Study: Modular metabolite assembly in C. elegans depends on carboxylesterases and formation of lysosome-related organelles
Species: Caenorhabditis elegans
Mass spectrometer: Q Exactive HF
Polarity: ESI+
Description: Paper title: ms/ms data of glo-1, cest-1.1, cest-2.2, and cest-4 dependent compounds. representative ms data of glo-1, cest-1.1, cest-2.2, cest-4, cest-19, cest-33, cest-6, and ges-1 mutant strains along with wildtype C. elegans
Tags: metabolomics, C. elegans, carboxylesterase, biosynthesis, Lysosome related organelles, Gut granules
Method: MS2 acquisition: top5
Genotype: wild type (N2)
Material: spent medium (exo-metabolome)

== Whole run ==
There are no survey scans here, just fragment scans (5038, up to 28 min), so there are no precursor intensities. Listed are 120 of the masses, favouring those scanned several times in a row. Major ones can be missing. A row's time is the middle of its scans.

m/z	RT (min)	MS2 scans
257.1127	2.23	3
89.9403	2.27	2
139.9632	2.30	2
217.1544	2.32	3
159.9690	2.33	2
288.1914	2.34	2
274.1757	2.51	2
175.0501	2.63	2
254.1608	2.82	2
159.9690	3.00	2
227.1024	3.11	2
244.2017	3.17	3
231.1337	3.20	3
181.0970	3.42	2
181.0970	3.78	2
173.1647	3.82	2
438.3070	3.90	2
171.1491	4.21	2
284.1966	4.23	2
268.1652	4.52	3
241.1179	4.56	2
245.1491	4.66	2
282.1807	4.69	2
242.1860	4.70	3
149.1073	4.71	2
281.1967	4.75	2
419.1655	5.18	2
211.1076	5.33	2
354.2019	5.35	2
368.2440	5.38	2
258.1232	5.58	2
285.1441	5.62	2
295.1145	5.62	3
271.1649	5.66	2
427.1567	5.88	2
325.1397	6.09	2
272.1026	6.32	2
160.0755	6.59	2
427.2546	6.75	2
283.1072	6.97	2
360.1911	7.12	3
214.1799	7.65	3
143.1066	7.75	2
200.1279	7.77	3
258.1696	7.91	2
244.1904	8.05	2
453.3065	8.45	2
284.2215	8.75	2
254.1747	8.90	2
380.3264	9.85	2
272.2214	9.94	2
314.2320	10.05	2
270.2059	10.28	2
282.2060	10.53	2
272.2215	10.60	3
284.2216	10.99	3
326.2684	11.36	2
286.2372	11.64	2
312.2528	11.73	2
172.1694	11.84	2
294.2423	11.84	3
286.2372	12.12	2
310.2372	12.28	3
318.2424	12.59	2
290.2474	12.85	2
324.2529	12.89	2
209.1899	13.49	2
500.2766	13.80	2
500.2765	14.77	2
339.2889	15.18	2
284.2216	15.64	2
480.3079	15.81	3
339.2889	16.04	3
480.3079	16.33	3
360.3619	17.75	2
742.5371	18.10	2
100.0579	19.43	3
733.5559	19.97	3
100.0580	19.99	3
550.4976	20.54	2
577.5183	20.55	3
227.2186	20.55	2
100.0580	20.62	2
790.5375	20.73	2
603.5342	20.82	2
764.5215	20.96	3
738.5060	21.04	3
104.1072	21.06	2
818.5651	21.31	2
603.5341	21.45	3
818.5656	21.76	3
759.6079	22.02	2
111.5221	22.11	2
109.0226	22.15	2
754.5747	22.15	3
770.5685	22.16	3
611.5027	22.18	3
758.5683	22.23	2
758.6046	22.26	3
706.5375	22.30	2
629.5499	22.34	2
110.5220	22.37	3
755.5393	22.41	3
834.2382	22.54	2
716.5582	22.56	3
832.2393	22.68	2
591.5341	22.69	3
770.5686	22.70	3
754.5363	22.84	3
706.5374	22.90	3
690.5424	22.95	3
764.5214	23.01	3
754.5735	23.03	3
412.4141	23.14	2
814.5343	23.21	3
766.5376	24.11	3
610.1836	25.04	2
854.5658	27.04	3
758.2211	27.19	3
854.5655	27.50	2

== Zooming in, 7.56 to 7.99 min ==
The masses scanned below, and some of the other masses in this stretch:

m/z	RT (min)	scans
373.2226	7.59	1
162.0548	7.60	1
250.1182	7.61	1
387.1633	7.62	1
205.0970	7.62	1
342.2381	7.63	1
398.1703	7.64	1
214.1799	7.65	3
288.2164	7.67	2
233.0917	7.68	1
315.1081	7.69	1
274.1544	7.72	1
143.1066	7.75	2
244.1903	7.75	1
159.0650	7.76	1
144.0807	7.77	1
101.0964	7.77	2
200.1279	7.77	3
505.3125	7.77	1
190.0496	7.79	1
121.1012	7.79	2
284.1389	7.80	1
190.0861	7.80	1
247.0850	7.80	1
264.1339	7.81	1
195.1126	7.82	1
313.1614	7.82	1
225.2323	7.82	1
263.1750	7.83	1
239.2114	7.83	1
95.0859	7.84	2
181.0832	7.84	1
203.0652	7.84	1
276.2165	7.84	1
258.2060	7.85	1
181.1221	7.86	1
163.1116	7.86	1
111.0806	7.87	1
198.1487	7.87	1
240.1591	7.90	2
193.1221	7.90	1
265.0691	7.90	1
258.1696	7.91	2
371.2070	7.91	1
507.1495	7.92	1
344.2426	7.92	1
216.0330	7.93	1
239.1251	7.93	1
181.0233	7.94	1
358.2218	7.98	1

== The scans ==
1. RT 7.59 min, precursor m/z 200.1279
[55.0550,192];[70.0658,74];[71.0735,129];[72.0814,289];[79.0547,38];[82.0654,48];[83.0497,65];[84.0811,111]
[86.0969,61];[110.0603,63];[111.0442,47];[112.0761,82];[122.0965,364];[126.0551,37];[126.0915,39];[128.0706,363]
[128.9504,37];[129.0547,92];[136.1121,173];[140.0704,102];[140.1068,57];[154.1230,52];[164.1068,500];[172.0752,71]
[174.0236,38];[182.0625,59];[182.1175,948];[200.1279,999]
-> Composition C10H18NO3+; not identified further.
Annotated peaks:
  55.0550 = C4H7+
  70.0658 = C4H8N+
  72.0814 = C4H10N+
  79.0547 = C6H7+
  82.0654 = C5H8N+
  83.0497 = C5H7O+
  84.0811 = C5H10N+
  86.0969 = C5H12N+
  110.0603 = C6H8NO+ (C4H10O2 lost)
  111.0442 = C6H7O2+ (C4H11NO lost)
  112.0761 = C6H10NO+ (C4H8O2 lost)
  122.0965 = C8H12N+ (C2H6O3 lost)
  126.0915 = C7H12NO+ (C3H6O2 lost)
  128.0706 = C6H10NO2+ (C4H8O lost)
  129.0547 = C6H9O3+ (C4H9N lost)
  136.1121 = C9H14N+ (CH2O2 + H2O lost)
  140.0704 = C7H10NO2+ (C3H8O lost)
  140.1068 = C8H14NO+ (C2H4O2 lost)
  154.1230 = C9H16NO+ (CH2O2 lost)
  164.1068 = C10H14NO+ (2 H2O lost)
  182.1175 = C10H16NO2+ (H2O lost)
  200.1279 = C10H18NO3+ (precursor)

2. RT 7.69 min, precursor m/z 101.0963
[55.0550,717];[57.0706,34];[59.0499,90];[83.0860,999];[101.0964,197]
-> C6H13O+; most likely C6H12O as [M+H]+. No structure assigned.
Annotated peaks:
  55.0550 = C4H7+ (C2H6O lost)
  59.0499 = C3H7O+ (C3H6 lost)
  83.0860 = C6H11+ (H2O lost)
  101.0964 = C6H13O+ (precursor)

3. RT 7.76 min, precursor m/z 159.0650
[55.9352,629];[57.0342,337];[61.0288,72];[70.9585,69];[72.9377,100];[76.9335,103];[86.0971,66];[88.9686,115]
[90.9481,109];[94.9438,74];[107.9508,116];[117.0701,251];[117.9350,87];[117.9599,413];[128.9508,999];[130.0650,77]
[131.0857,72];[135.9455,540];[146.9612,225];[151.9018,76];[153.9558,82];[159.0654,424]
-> Ion formula probably C7H11O4+.

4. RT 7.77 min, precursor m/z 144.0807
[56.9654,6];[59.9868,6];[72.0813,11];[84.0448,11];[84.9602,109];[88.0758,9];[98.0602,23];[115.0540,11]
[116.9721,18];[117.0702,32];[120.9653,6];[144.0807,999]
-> Ion formula probably C10H10N+. May be an in-source fragment.

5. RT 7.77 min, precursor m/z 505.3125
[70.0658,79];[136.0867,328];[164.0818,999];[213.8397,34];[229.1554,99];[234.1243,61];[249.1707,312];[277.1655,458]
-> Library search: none. Formula: undetermined. Small ions: 164.0818 C8H10N3O+, 70.0658 C4H8N+.

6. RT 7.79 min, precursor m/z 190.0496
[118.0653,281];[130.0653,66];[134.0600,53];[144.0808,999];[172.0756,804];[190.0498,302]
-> Composition C10H8NO3+; not identified further. A better scan would help confirm this. Some main peaks are unassigned, so the spectrum may be mixed.

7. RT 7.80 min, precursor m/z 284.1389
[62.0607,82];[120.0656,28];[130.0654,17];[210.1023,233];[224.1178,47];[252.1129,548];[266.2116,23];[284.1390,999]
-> Ion formula probably C16H18N3O2+.

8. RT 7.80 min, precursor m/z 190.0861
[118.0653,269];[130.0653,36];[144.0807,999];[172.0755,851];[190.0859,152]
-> Tentatively 2-hydroxy-1-(1H-indol-3-yl)propan-1-one, CC(O)C(=O)c1c[nH]c2ccccc12 (C11H11NO2, [M+H]+).
Annotated peaks:
  118.0653 = C8H8N+ (C3H4O2 lost)
  144.0807 = C10H10N+ (CH2O2 lost)
  172.0755 = C11H10NO+ (H2O lost)
  190.0859 = C11H12NO2+ (precursor)
Candidates for C11H11NO2 [M+H]+, with the chance of each:
  2-hydroxy-1-(1H-indol-3-yl)propan-1-one, CC(O)C(=O)c1c[nH]c2ccccc12 (51%)
  none of these (49%)

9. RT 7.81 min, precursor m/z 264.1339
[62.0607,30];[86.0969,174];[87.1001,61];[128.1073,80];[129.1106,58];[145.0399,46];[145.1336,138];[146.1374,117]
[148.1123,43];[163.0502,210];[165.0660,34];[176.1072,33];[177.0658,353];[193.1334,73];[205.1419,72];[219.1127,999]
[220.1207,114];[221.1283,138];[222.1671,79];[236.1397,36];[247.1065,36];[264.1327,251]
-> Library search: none. Formula: undetermined. Neutral losses: HNCO to 221.1283, CH3NO to 219.1127. Small ions: 163.0502 C8H7N2O2+, 145.1336 C7H17N2O+, 128.1073 C7H14NO+, 86.0969 C5H12N+. Commonly read as 86.0969 (leucine or isoleucine immonium), though other structures fit.

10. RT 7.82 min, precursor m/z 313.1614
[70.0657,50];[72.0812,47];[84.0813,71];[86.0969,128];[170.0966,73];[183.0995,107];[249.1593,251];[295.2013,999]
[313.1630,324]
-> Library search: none. Formula: undetermined. Small ions: 86.0969 C5H12N+, 84.0813 C5H10N+.

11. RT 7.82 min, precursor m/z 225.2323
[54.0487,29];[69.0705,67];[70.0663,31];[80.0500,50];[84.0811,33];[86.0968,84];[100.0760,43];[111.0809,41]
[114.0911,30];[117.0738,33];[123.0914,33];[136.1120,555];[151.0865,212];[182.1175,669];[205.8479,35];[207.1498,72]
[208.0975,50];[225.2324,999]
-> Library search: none. Formula: undetermined. Small ions: 86.0968 C5H12N+, 69.0705 C5H9+.

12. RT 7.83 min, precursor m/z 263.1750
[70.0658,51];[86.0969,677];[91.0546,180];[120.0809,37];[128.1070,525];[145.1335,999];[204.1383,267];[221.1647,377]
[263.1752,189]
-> Composition C15H23N2O2+; not identified further. Likely class: Benzene and substituted derivatives.
Annotated peaks:
  70.0658 = C4H8N+
  86.0969 = C5H12N+
  91.0546 = C7H7+
  128.1070 = C7H14NO+
  145.1335 = C7H17N2O+
  204.1383 = C13H18NO+ (C2H5NO lost)
  221.1647 = C13H21N2O+ (C2H2O lost)
  263.1752 = C15H23N2O2+ (precursor)

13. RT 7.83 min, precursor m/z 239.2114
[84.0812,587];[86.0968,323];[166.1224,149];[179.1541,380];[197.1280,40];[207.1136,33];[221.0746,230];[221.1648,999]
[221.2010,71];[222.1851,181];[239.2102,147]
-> Ion formula probably C14H27N2O+.
Annotated peaks:
  84.0812 = C5H10N+
  86.0968 = C5H12N+
  166.1224 = C10H16NO+ (C4H11N lost)
  179.1541 = C11H19N2+ (C3H8O lost)
  221.2010 = C14H25N2+ (H2O lost)
  222.1851 = C14H24NO+ (NH3 lost)
  239.2102 = C14H27N2O+ (precursor)

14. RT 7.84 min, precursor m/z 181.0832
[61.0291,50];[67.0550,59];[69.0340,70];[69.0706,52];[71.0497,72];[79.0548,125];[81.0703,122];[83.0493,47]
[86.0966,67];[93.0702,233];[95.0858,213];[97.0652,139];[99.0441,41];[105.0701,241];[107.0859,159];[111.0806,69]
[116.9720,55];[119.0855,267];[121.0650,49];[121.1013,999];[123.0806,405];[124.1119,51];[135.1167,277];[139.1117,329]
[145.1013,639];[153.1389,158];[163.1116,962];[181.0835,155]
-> Ion formula probably C8H14NaO3+. The call may need more than this one scan. Some main peaks are unassigned, so the spectrum may be mixed.

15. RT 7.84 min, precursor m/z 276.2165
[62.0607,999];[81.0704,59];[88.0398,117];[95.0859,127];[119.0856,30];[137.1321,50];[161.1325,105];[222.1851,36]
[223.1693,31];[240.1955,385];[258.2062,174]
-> C14H30NO4+; most likely C14H29NO4 as [M+H]+. No structure assigned.
Annotated peaks:
  62.0607 = C2H8NO+
  81.0704 = C6H9+
  88.0398 = C3H6NO2+
  95.0859 = C7H11+
  137.1321 = C10H17+
  161.1325 = C12H17+
  240.1955 = C14H26NO2+ (2 H2O lost)
  258.2062 = C14H28NO3+ (H2O lost)

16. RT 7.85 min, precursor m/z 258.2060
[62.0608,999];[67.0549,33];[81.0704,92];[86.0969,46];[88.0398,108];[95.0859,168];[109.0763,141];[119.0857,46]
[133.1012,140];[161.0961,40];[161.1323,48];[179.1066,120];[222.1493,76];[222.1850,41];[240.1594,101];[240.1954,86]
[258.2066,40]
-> Tentatively the lipid NAE 12:1;O (C14H27NO3, [M+H]+).
Annotated peaks:
  62.0608 = C2H8NO+
  81.0704 = C6H9+
  86.0969 = C5H12N+
  88.0398 = C3H6NO2+
  95.0859 = C7H11+
  119.0857 = C9H11+
  133.1012 = C10H13+
  161.1323 = C12H17+
  222.1850 = C14H24NO+ (2 H2O lost)
  258.2066 = C14H28NO3+ (precursor)

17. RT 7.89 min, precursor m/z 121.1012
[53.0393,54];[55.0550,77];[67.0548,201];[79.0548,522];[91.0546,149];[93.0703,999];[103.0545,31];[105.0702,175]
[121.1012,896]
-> Composition C9H13+; not identified further.
Annotated peaks:
  53.0393 = C4H5+ (C5H8 lost)
  55.0550 = C4H7+ (C5H6 lost)
  67.0548 = C5H7+ (C4H6 lost)
  79.0548 = C6H7+ (C3H6 lost)
  91.0546 = C7H7+ (C2H6 lost)
  93.0703 = C7H9+ (C2H4 lost)
  105.0702 = C8H9+ (CH4 lost)
  121.1012 = C9H13+ (precursor)

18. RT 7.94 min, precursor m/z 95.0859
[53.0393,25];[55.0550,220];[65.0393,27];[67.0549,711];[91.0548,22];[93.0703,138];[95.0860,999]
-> Composition C7H11+; not identified further.
Annotated peaks:
  55.0550 = C4H7+ (C3H4 lost)
  67.0549 = C5H7+ (C2H4 lost)
  95.0860 = C7H11+ (precursor)
Candidates for C7H12O [M+H-H2O]+, with the chance of each:
  2E,4Z-Heptadien-1-ol, CCC=CC=CCO (13%)
  none of these (87%)

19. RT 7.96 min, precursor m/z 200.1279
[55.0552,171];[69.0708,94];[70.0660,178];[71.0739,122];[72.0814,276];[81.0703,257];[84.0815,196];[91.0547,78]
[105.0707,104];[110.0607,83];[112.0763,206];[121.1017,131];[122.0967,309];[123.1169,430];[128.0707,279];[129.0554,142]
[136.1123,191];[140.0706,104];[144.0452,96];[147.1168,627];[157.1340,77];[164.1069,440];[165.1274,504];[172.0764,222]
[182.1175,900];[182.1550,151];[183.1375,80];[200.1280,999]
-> C10H18NO3+; most likely C10H17NO3 as [M+H]+. No structure assigned.
Annotated peaks:
  55.0552 = C4H7+
  69.0708 = C5H9+
  70.0660 = C4H8N+
  72.0814 = C4H10N+
  81.0703 = C6H9+
  84.0815 = C5H10N+
  91.0547 = C7H7+
  105.0707 = C8H9+
  110.0607 = C6H8NO+ (C4H10O2 lost)
  112.0763 = C6H10NO+ (C4H8O2 lost)
  121.1017 = C9H13+ (CH5NO3 lost)
  122.0967 = C8H12N+ (C2H6O3 lost)
  123.1169 = C9H15+ (CH3NO3 lost)
  128.0707 = C6H10NO2+ (C4H8O lost)
  129.0554 = C6H9O3+ (C4H9N lost)
  136.1123 = C9H14N+ (CH2O2 + H2O lost)
  140.0706 = C7H10NO2+ (C3H8O lost)
  164.1069 = C10H14NO+ (2 H2O lost)
  182.1175 = C10H16NO2+ (H2O lost)
  200.1280 = C10H18NO3+ (precursor)

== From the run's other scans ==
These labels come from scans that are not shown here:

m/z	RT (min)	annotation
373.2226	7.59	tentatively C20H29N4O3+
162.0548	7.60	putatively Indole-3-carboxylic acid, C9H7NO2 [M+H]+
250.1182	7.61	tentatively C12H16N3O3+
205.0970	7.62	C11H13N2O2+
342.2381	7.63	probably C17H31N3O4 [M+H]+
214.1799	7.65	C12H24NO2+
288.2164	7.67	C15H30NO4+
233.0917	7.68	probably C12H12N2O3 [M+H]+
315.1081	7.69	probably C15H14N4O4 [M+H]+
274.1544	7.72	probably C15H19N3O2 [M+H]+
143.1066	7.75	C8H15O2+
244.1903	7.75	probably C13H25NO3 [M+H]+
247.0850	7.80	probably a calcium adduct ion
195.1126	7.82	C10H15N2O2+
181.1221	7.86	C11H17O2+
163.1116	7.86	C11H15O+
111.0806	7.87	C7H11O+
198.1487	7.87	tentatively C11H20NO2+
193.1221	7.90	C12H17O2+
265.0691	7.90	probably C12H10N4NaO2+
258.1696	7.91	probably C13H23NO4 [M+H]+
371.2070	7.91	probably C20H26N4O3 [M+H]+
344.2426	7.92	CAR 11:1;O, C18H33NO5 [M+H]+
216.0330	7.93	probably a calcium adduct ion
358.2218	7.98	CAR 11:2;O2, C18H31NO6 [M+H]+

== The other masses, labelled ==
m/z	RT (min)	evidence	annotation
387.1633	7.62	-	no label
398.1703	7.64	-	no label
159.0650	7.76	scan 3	tentatively C7H11O4+
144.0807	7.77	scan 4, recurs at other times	tentatively C10H10N+ (perhaps background, or a peak's tail)
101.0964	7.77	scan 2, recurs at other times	probably C6H12O [M+H]+ (perhaps background, or a peak's tail)
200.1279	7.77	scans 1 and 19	probably C10H17NO3 [M+H]+
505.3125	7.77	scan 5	no label
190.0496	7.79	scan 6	probably C10H8NO3+ (the spectrum may be mixed)
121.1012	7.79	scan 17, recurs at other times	C9H13+ (perhaps background, or a peak's tail)
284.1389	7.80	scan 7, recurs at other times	tentatively C16H18N3O2+ (perhaps background, or a peak's tail)
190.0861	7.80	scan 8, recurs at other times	tentatively 2-hydroxy-1-(1H-indol-3-yl)propan-1-one, C11H11NO2 [M+H]+ (perhaps background, or a peak's tail)
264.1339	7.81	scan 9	no label
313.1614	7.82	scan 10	no label
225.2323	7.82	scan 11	no label
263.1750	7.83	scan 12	C15H23N2O2+
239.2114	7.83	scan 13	tentatively C14H27N2O+
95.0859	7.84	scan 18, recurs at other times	C7H11+ (perhaps background, or a peak's tail)
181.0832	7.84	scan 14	tentatively C8H14NaO3+ (the spectrum may be mixed)
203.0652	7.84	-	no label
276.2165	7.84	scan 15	probably C14H29NO4 [M+H]+
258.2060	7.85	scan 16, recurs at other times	tentatively NAE 12:1;O, C14H27NO3 [M+H]+ (perhaps background, or a peak's tail)
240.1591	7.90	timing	probably [M+H-H2O]+ of the molecule that gives 258.1696 (C13H23NO4)
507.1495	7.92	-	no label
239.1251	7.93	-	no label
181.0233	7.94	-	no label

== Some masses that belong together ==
- At 7.91 min, 2 masses probably come from one molecule, C13H23NO4: 258.1696 [M+H]+ and 240.1591 [M+H-H2O]+.